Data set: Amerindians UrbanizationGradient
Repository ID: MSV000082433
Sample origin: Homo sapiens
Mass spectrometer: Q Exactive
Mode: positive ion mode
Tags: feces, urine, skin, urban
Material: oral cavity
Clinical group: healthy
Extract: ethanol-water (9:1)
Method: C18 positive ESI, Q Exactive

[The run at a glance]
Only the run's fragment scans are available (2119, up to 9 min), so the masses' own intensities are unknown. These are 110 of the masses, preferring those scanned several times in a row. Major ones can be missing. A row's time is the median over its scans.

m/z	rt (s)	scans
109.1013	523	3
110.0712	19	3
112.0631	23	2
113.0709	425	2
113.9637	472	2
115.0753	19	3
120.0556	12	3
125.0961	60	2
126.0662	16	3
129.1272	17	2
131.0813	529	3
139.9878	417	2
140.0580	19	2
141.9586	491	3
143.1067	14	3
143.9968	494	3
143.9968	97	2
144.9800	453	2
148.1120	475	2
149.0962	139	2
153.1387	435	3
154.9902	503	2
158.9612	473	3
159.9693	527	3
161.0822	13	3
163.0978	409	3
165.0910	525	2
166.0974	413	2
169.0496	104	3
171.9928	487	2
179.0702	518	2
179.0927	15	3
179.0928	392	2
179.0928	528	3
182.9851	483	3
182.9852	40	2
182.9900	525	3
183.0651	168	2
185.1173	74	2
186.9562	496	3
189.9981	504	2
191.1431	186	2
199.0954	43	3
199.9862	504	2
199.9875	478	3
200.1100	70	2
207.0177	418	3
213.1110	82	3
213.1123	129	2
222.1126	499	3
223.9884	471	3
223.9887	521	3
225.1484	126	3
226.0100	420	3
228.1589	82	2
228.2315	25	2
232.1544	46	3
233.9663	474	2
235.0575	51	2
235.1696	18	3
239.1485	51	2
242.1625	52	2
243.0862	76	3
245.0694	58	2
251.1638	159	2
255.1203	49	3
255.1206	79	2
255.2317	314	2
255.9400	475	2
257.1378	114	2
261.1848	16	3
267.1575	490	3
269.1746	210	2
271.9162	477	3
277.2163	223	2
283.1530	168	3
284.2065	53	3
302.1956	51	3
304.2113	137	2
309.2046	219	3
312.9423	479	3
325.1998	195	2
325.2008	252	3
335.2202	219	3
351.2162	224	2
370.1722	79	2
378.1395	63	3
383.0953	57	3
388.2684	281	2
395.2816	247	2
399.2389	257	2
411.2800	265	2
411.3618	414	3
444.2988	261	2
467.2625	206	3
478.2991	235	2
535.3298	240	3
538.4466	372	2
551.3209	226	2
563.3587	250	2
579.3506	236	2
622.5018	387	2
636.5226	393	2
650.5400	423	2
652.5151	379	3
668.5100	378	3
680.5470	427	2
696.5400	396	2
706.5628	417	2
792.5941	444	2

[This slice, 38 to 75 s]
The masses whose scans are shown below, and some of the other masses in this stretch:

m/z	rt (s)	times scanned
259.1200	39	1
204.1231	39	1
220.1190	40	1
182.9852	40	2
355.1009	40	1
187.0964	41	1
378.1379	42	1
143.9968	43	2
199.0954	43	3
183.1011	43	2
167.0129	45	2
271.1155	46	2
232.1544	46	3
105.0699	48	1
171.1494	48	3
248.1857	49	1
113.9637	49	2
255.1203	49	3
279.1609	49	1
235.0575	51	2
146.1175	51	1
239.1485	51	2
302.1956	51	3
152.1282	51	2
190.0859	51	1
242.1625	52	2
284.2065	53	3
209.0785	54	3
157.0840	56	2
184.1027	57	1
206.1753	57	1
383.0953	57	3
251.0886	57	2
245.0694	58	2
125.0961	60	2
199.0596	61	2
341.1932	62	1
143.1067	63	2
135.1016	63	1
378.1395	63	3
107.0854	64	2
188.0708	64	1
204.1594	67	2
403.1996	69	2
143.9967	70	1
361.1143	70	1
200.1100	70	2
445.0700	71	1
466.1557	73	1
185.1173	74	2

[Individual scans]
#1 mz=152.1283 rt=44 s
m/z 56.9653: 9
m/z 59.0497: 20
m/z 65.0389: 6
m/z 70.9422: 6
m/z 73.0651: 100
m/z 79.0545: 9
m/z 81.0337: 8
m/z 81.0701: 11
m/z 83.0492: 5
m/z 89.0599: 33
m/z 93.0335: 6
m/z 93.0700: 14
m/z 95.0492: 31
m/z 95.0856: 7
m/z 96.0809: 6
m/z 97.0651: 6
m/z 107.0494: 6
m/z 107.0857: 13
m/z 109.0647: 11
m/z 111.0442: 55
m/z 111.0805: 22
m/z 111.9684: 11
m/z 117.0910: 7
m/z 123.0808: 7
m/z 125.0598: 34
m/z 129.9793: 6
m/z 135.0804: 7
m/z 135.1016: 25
Tentatively 2-(2-Ethoxyethoxy)ethanol, CCOCCOCCO (C6H14O3, [M+NH4]+).

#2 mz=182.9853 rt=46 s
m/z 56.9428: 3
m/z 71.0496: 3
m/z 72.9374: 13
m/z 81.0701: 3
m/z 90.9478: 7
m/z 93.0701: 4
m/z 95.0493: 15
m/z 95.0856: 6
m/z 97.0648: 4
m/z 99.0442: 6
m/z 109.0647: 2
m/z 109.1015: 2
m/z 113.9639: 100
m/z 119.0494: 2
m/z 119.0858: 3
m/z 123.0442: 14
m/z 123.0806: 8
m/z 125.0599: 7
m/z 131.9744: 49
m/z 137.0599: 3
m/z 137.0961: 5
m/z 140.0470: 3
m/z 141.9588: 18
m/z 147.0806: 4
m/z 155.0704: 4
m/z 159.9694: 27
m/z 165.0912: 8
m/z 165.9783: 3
Probably not a sample metabolite as such: iron adduct ion, FeC5H7N2O2+. Confidence 0.93.

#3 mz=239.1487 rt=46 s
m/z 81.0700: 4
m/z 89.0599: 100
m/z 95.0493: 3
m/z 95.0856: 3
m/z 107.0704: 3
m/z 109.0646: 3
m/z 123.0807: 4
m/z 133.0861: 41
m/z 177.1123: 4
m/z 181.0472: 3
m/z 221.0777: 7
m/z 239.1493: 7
[M+H]+ of C10H22O6, probably pentaethylene glycol, OCCOCCOCCOCCOCCO. Confidence 0.87. Class: Organooxygen compounds.
Candidates for C10H22O6 [M+H]+, with the chance of each:
pentaethylene glycol, OCCOCCOCCOCCOCCO (0.87)
other (0.13)
Fragment ions:
239.1493 precursor
177.1123 C8H17O4+ from *CCOCCOCCOCCO
89.0599 C4H9O2+ from *CCOCCO

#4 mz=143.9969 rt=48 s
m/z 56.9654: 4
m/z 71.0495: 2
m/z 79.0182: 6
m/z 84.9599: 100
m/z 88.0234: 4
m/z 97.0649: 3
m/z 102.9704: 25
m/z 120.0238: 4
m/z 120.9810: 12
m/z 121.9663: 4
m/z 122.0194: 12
Reads as inorganic or metal-containing ion. Confidence 0.80.

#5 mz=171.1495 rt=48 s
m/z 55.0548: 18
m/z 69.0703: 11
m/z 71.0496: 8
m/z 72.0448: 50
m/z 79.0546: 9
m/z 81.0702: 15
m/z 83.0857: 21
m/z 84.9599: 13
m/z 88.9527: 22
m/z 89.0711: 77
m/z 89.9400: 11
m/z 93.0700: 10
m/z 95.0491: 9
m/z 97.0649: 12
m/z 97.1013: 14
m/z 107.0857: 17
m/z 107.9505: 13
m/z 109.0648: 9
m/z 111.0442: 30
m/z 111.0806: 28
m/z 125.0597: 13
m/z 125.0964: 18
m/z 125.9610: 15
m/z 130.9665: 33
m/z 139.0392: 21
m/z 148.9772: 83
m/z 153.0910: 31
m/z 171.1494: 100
Ion C9H19N2O+, likely [M+H]+ of C9H18N2O; structure open. This scan alone may not settle the call. Confidence 0.82.
Candidates for C9H18N2O [M+H]+, with the chance of each:
3-Cyclohexyl-1,1-dimethylurea, CN(C)C(=O)NC1CCCCC1 (0.19)
other (0.81)
Fragment ions:
171.1494 precursor
111.0806 C7H11O+ (loss of C2H8N2)
107.0857 C8H11+
97.1013 C7H13+ (loss of C2H6N2O)
97.0649 C6H9O+ (loss of C3H10N2)
93.0700 C7H9+
89.0711 C3H9N2O+ (loss of C6H10)
83.0857 C6H11+ (loss of C3H8N2O)
81.0702 C6H9+ (loss of C3H10N2O)
79.0546 C6H7+
72.0448 C3H6NO+ (loss of C6H13N)
71.0496 C4H7O+ (loss of C5H12N2)
69.0703 C5H9+ (loss of C4H10N2O)
55.0548 C4H7+ (loss of C5H12N2O)

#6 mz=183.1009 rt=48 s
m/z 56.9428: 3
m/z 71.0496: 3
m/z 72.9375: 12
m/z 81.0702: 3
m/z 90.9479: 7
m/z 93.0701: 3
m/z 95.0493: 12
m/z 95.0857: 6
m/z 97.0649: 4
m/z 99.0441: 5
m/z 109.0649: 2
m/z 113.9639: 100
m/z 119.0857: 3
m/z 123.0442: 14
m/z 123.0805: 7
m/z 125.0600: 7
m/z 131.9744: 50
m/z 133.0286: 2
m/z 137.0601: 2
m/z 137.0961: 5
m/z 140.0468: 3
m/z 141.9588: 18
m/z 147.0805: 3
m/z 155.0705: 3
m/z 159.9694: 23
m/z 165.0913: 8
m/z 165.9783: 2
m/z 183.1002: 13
Ion C10H15O3+, likely [M+H]+ of C10H14O3; structure open. Much of the strong signal is not assigned to this ion.

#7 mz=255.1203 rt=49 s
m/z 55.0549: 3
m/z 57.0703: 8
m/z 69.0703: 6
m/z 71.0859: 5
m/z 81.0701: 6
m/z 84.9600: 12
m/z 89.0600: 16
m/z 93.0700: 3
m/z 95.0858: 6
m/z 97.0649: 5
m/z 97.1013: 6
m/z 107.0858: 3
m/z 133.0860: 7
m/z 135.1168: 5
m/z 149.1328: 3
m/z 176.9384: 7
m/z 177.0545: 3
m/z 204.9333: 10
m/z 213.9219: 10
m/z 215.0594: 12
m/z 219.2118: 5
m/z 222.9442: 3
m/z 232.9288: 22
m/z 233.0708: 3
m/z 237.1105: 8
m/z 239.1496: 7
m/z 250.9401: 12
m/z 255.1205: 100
Ion C11H20NaO5+, likely [M+Na]+ of C11H20O5; structure open.

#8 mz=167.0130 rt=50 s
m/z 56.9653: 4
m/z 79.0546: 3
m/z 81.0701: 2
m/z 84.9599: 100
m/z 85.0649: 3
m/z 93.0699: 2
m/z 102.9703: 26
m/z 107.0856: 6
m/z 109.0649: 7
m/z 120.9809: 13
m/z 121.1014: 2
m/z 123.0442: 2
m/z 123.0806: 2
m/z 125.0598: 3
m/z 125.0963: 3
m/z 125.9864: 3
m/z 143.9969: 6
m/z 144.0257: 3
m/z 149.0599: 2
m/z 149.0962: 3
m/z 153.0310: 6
Reads as inorganic or metal-containing ion. Confidence 0.80.

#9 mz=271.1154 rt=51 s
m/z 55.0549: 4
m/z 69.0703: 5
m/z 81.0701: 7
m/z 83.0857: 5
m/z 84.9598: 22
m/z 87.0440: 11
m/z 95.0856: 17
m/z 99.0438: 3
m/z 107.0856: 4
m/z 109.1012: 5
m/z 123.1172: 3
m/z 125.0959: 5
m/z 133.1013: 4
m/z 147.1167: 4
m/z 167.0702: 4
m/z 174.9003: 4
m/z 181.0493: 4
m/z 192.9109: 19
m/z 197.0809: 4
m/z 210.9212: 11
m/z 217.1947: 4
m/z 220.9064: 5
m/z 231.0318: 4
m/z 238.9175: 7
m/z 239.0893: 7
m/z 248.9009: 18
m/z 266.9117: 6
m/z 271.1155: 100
Best ion formula, uncertain: C11H20NaO6+. This scan alone may not settle the call.

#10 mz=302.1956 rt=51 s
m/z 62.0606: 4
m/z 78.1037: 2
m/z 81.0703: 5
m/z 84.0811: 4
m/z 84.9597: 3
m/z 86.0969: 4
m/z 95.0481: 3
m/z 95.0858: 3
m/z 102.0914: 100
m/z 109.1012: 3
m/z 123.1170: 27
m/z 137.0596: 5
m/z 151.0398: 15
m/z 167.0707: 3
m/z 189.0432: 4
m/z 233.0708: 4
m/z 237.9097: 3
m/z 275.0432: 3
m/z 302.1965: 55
Tentatively CC1(C)CC(OC(=O)CCC(=O)O)CC(C)(C)N1CCO (C15H27NO5, [M+H]+). Confidence 0.62.
Candidates for C15H27NO5 [M+H]+, with the chance of each:
CC1(C)CC(OC(=O)CCC(=O)O)CC(C)(C)N1CCO (0.62)
CC1(C)CC(O)CC(C)(C)N1CCOC(=O)CCC(=O)O (0.05)
CCON1C(C)(C)CC(OC(=O)CCC(=O)O)CC1(C)C (0.04)
CC(O)N1C(C)(C)CC(OC(=O)CCC(=O)O)CC1(C)C (0.03)
other (0.26)
Fragment ions:
302.1965 precursor
151.0398 C8H7O3+
137.0596 C8H9O2+
123.1170 C9H15+ (loss of C6H13NO5)
102.0914 C5H12NO+
81.0703 C6H9+
62.0606 C2H8NO+

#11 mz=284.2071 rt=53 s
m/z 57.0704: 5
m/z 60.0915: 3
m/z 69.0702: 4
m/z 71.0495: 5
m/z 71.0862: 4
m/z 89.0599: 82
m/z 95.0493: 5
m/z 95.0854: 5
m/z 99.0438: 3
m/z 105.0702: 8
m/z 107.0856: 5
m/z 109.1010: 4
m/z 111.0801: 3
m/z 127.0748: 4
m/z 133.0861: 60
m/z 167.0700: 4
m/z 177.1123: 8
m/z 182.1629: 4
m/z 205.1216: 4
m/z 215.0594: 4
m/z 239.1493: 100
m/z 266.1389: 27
Tentatively 3,6,9,12,15-Pentaoxaheptadecan-1-ol, CCOCCOCCOCCOCCOCCO (C12H26O6, [M+NH4]+). Confidence 0.51.
Candidates for C12H26O6 [M+NH4]+, with the chance of each:
3,6,9,12,15-Pentaoxaheptadecan-1-ol, CCOCCOCCOCCOCCOCCO (0.51)
other (0.49)
Fragment ions:
239.1493 C10H23O6+ (loss of C2H7N)
109.1010 C8H13+
107.0856 C8H11+
105.0702 C8H9+
95.0854 C7H11+
95.0493 C6H7O+
89.0599 C4H9O2+
71.0862 C5H11+
71.0495 C4H7O+
69.0702 C5H9+
57.0704 C4H9+

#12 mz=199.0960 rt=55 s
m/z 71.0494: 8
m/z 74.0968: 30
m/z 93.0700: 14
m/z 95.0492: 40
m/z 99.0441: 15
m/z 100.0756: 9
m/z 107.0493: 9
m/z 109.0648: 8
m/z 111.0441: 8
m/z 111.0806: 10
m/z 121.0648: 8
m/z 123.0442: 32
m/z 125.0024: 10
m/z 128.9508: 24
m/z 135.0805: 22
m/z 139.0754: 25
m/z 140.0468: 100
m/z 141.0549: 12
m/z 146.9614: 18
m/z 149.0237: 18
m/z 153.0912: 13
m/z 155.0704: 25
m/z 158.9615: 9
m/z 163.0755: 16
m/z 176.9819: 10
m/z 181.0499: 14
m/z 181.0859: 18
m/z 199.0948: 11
Ion C10H15O4+, likely [M+H]+ of C10H14O4; structure open. This scan alone may not settle the call. Confidence 0.89.
Fragment ions:
199.0948 precursor
181.0859 C10H13O3+ (loss of H2O)
163.0755 C10H11O2+ (loss of 2 H2O)
155.0704 C8H11O3+ (loss of C2H4O)
153.0912 C9H13O2+ (loss of CH2O2)
141.0549 C7H9O3+ (loss of C3H6O)
140.0468 C7H8O3+•
139.0754 C8H11O2+ (loss of C2H4O2)
135.0805 C9H11O+ (loss of CH2O2 + H2O)
123.0442 C7H7O2+ (loss of C3H8O2)
121.0648 C8H9O+ (loss of C2H6O3)
111.0806 C7H11O+ (loss of C3H4O3)
111.0441 C6H7O2+ (loss of C4H8O2)
109.0648 C7H9O+ (loss of C3H6O3)
107.0493 C7H7O+ (loss of C3H8O3)
99.0441 C5H7O2+ (loss of C5H8O2)
95.0492 C6H7O+ (loss of C4H8O3)
93.0700 C7H9+ (loss of C3H6O4)
71.0494 C4H7O+ (loss of C6H8O3)

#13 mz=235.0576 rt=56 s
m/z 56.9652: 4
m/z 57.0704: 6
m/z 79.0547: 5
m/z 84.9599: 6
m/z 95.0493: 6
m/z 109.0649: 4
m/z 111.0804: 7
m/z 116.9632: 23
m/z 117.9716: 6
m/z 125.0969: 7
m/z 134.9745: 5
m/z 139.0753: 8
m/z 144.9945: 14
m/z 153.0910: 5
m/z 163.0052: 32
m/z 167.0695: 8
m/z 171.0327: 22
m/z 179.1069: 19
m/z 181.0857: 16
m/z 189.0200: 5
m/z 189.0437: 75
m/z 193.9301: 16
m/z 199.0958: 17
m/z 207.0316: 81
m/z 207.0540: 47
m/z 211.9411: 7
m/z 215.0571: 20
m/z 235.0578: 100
Best ion formula, uncertain: C10H12NaO5+. This scan alone may not settle the call. Much of the strong signal is not assigned to this ion.

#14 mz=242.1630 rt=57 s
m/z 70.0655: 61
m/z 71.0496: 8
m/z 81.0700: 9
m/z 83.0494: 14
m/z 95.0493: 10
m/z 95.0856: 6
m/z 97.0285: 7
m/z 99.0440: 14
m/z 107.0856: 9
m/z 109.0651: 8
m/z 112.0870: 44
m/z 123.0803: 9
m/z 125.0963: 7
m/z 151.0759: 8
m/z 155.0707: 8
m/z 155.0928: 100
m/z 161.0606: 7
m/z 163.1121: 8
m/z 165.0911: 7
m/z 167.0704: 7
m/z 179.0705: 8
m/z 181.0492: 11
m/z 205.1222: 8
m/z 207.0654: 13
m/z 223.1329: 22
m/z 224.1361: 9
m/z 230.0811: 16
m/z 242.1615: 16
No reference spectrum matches. No formula scored well. By mass alone: 163.1121 C11H15O+, 155.0928 C6H11N4O+, 112.0870 C5H10N3+, 107.0856 C8H11+, 95.0856 C7H11+, 81.0700 C6H9+, 70.0655 C4H8N+.

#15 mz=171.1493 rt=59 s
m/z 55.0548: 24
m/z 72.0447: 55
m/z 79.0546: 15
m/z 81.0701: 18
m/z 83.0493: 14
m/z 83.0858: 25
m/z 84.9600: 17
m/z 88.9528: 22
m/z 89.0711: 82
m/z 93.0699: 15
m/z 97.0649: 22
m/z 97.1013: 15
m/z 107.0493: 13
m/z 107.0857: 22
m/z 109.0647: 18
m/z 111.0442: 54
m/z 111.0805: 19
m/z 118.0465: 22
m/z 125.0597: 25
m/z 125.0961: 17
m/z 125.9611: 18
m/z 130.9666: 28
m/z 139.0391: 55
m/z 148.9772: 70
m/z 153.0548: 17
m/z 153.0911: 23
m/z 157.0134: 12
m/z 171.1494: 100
Best ion formula, uncertain: C9H19N2O+.

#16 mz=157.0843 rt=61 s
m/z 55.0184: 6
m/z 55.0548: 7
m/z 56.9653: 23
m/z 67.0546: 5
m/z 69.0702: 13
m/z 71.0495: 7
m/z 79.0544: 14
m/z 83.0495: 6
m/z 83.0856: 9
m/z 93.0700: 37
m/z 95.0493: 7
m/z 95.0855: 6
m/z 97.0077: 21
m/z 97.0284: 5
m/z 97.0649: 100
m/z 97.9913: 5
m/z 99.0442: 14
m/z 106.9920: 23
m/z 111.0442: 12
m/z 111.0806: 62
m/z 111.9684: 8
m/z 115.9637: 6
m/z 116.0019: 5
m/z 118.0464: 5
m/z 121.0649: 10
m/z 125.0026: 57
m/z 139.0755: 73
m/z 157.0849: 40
This mass peaks at the same time as that of scan 1, and together they fit one molecule, C6H14O3, as [M+NH4]+ there and [M+Na]+ here. The ion is then C6H14NaO3+.

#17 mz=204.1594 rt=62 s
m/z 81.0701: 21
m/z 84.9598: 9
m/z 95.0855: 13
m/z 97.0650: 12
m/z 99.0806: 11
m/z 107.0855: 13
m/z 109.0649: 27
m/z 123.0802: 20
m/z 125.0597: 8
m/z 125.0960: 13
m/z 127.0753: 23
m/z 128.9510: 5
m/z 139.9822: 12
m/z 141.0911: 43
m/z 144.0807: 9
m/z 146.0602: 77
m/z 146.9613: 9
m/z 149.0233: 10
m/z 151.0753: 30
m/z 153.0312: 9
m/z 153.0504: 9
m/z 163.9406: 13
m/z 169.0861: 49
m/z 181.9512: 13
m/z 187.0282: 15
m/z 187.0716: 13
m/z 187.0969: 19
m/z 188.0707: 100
Ion C10H22NO3+, likely [M+NH4]+ of C10H18O3; structure open. Much of the strong signal is not assigned to this ion.

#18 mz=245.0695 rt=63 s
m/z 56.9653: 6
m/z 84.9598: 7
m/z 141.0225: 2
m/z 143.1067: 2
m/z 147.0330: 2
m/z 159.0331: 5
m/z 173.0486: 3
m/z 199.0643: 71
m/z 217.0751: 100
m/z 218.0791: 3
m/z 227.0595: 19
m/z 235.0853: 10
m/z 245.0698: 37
Reads as metal adduct ion. Confidence 0.85.

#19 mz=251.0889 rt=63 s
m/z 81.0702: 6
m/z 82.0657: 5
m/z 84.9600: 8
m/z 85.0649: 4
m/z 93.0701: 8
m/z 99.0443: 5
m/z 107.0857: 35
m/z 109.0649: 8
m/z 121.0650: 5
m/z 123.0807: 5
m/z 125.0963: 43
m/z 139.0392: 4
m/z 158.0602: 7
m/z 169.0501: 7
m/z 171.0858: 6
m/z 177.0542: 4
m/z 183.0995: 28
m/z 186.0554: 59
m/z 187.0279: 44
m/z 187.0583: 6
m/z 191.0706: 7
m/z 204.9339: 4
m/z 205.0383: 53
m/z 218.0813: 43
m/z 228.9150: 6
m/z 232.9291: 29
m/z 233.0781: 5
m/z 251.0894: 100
Best ion formula, uncertain: C11H16NaO5+. This ion alone may not settle the call.

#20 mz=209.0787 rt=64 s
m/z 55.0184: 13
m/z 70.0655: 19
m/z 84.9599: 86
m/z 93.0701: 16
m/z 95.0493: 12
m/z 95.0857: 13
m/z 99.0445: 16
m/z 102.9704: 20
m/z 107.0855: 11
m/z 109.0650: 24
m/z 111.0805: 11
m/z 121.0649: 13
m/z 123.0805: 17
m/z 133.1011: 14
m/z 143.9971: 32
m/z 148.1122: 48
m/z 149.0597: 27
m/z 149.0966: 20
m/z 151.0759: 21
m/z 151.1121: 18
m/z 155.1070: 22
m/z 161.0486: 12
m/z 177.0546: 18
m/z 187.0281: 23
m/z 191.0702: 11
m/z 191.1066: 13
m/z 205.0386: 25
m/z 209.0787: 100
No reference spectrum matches. No formula scored well. By mass alone: 111.0805 C7H11O+, 109.0650 C7H9O+, 107.0855 C8H11+, 99.0445 C5H7O2+, 95.0857 C7H11+, 95.0493 C6H7O+, 93.0701 C7H9+, 70.0655 C4H8N+, 55.0184 C3H3O+.

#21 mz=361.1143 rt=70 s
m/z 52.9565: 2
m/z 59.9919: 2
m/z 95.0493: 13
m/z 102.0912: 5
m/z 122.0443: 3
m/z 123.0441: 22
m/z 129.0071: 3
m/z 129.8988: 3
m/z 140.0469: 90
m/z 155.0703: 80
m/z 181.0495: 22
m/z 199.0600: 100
Ion C15H21O10+, likely [M+H]+ of C15H20O10; structure open. Confidence 1.00.
Candidates for C15H20O10 [M+H]+, with the chance of each:
Benzoic acid + 1O, 2MeO, O-Hex, COc1cc(C(=O)OC2OC(CO)C(O)C(O)C2O)cc(OC)c1O (0.29)
Glucosyringic acid, COc1cc(C(=O)O)cc(OC)c1OC1OC(CO)C(O)C(O)C1O (0.13)
other (0.58)
Fragment ions:
199.0600 C9H11O5+ (loss of C6H10O5)
181.0495 C9H9O4+ (loss of C6H12O6)
155.0703 C8H11O3+
140.0469 C7H8O3+•
123.0441 C7H7O2+
95.0493 C6H7O+

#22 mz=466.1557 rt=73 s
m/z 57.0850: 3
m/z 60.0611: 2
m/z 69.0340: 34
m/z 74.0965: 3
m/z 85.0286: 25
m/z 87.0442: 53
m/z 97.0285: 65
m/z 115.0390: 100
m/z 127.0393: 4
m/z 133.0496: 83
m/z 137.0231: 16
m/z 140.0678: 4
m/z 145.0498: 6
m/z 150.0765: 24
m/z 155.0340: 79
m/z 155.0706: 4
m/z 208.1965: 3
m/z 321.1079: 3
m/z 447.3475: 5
The ion is C18H28NO13+. Confidence 1.00.
Fragment ions:
155.0340 C7H7O4+
150.0765 C5H12NO4+
145.0498 C6H9O4+
137.0231 C7H5O3+
133.0496 C5H9O4+
127.0393 C6H7O3+
115.0390 C5H7O3+
97.0285 C5H5O2+
87.0442 C4H7O2+
85.0286 C4H5O2+
69.0340 C4H5O+

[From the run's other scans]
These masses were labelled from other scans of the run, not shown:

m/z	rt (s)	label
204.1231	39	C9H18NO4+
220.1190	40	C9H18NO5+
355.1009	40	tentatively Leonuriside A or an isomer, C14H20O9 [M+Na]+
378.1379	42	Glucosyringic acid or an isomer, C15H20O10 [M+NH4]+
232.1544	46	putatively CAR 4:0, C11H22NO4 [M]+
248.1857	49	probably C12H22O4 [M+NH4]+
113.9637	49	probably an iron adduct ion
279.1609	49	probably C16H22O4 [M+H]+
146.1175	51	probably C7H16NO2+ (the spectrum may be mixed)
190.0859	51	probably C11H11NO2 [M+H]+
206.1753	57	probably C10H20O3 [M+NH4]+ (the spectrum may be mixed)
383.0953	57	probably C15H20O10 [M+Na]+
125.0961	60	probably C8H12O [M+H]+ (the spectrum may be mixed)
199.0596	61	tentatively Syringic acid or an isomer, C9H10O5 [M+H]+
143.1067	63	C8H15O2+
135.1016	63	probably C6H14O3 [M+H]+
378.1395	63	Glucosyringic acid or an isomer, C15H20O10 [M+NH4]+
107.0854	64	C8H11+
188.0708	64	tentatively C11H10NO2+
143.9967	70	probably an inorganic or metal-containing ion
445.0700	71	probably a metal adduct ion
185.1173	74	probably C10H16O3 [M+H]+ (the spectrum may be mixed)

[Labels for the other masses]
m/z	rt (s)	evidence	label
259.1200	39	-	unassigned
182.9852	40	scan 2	probably an iron adduct ion
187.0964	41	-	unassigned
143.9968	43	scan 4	probably an inorganic or metal-containing ion
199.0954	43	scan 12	probably C10H14O4 [M+H]+
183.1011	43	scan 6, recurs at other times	probably C10H14O3 [M+H]+ (the spectrum may be mixed) (perhaps background, or a peak's tail)
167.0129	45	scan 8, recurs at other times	probably an inorganic or metal-containing ion (perhaps background, or a peak's tail)
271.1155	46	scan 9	tentatively C11H20NaO6+
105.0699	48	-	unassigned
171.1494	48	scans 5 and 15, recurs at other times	probably C9H18N2O [M+H]+ (perhaps background, or a peak's tail)
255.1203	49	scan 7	probably C11H20O5 [M+Na]+
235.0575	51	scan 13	tentatively C10H12NaO5+ (the spectrum may be mixed)
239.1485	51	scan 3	likely pentaethylene glycol, C10H22O6 [M+H]+, usually a lab contaminant
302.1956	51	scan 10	tentatively CC1(C)CC(OC(=O)CCC(=O)O)CC(C)(C)N1CCO, C15H27NO5 [M+H]+, usually a lab contaminant
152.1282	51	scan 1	tentatively 2-(2-Ethoxyethoxy)ethanol, C6H14O3 [M+NH4]+, usually a lab contaminant
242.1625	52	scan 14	unassigned
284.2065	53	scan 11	tentatively 3,6,9,12,15-Pentaoxaheptadecan-1-ol, C12H26O6 [M+NH4]+, usually a lab contaminant
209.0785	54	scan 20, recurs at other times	unassigned (perhaps background, or a peak's tail)
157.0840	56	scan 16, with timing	probably [M+Na]+ of the molecule that gives 152.1282 (tentatively 2-(2-Ethoxyethoxy)ethanol), usually a lab contaminant
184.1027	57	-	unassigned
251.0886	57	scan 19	tentatively C11H16NaO5+
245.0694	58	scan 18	probably a metal adduct ion
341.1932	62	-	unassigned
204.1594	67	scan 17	probably C10H18O3 [M+NH4]+ (the spectrum may be mixed)
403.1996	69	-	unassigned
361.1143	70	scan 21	probably C15H20O10 [M+H]+
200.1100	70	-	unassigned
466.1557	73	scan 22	C18H28NO13+

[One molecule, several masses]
- At 51 s, 2 masses probably come from one molecule, tentatively 2-(2-Ethoxyethoxy)ethanol (C6H14O3), usually a lab contaminant: 152.1282 [M+NH4]+ and 157.0840 [M+Na]+.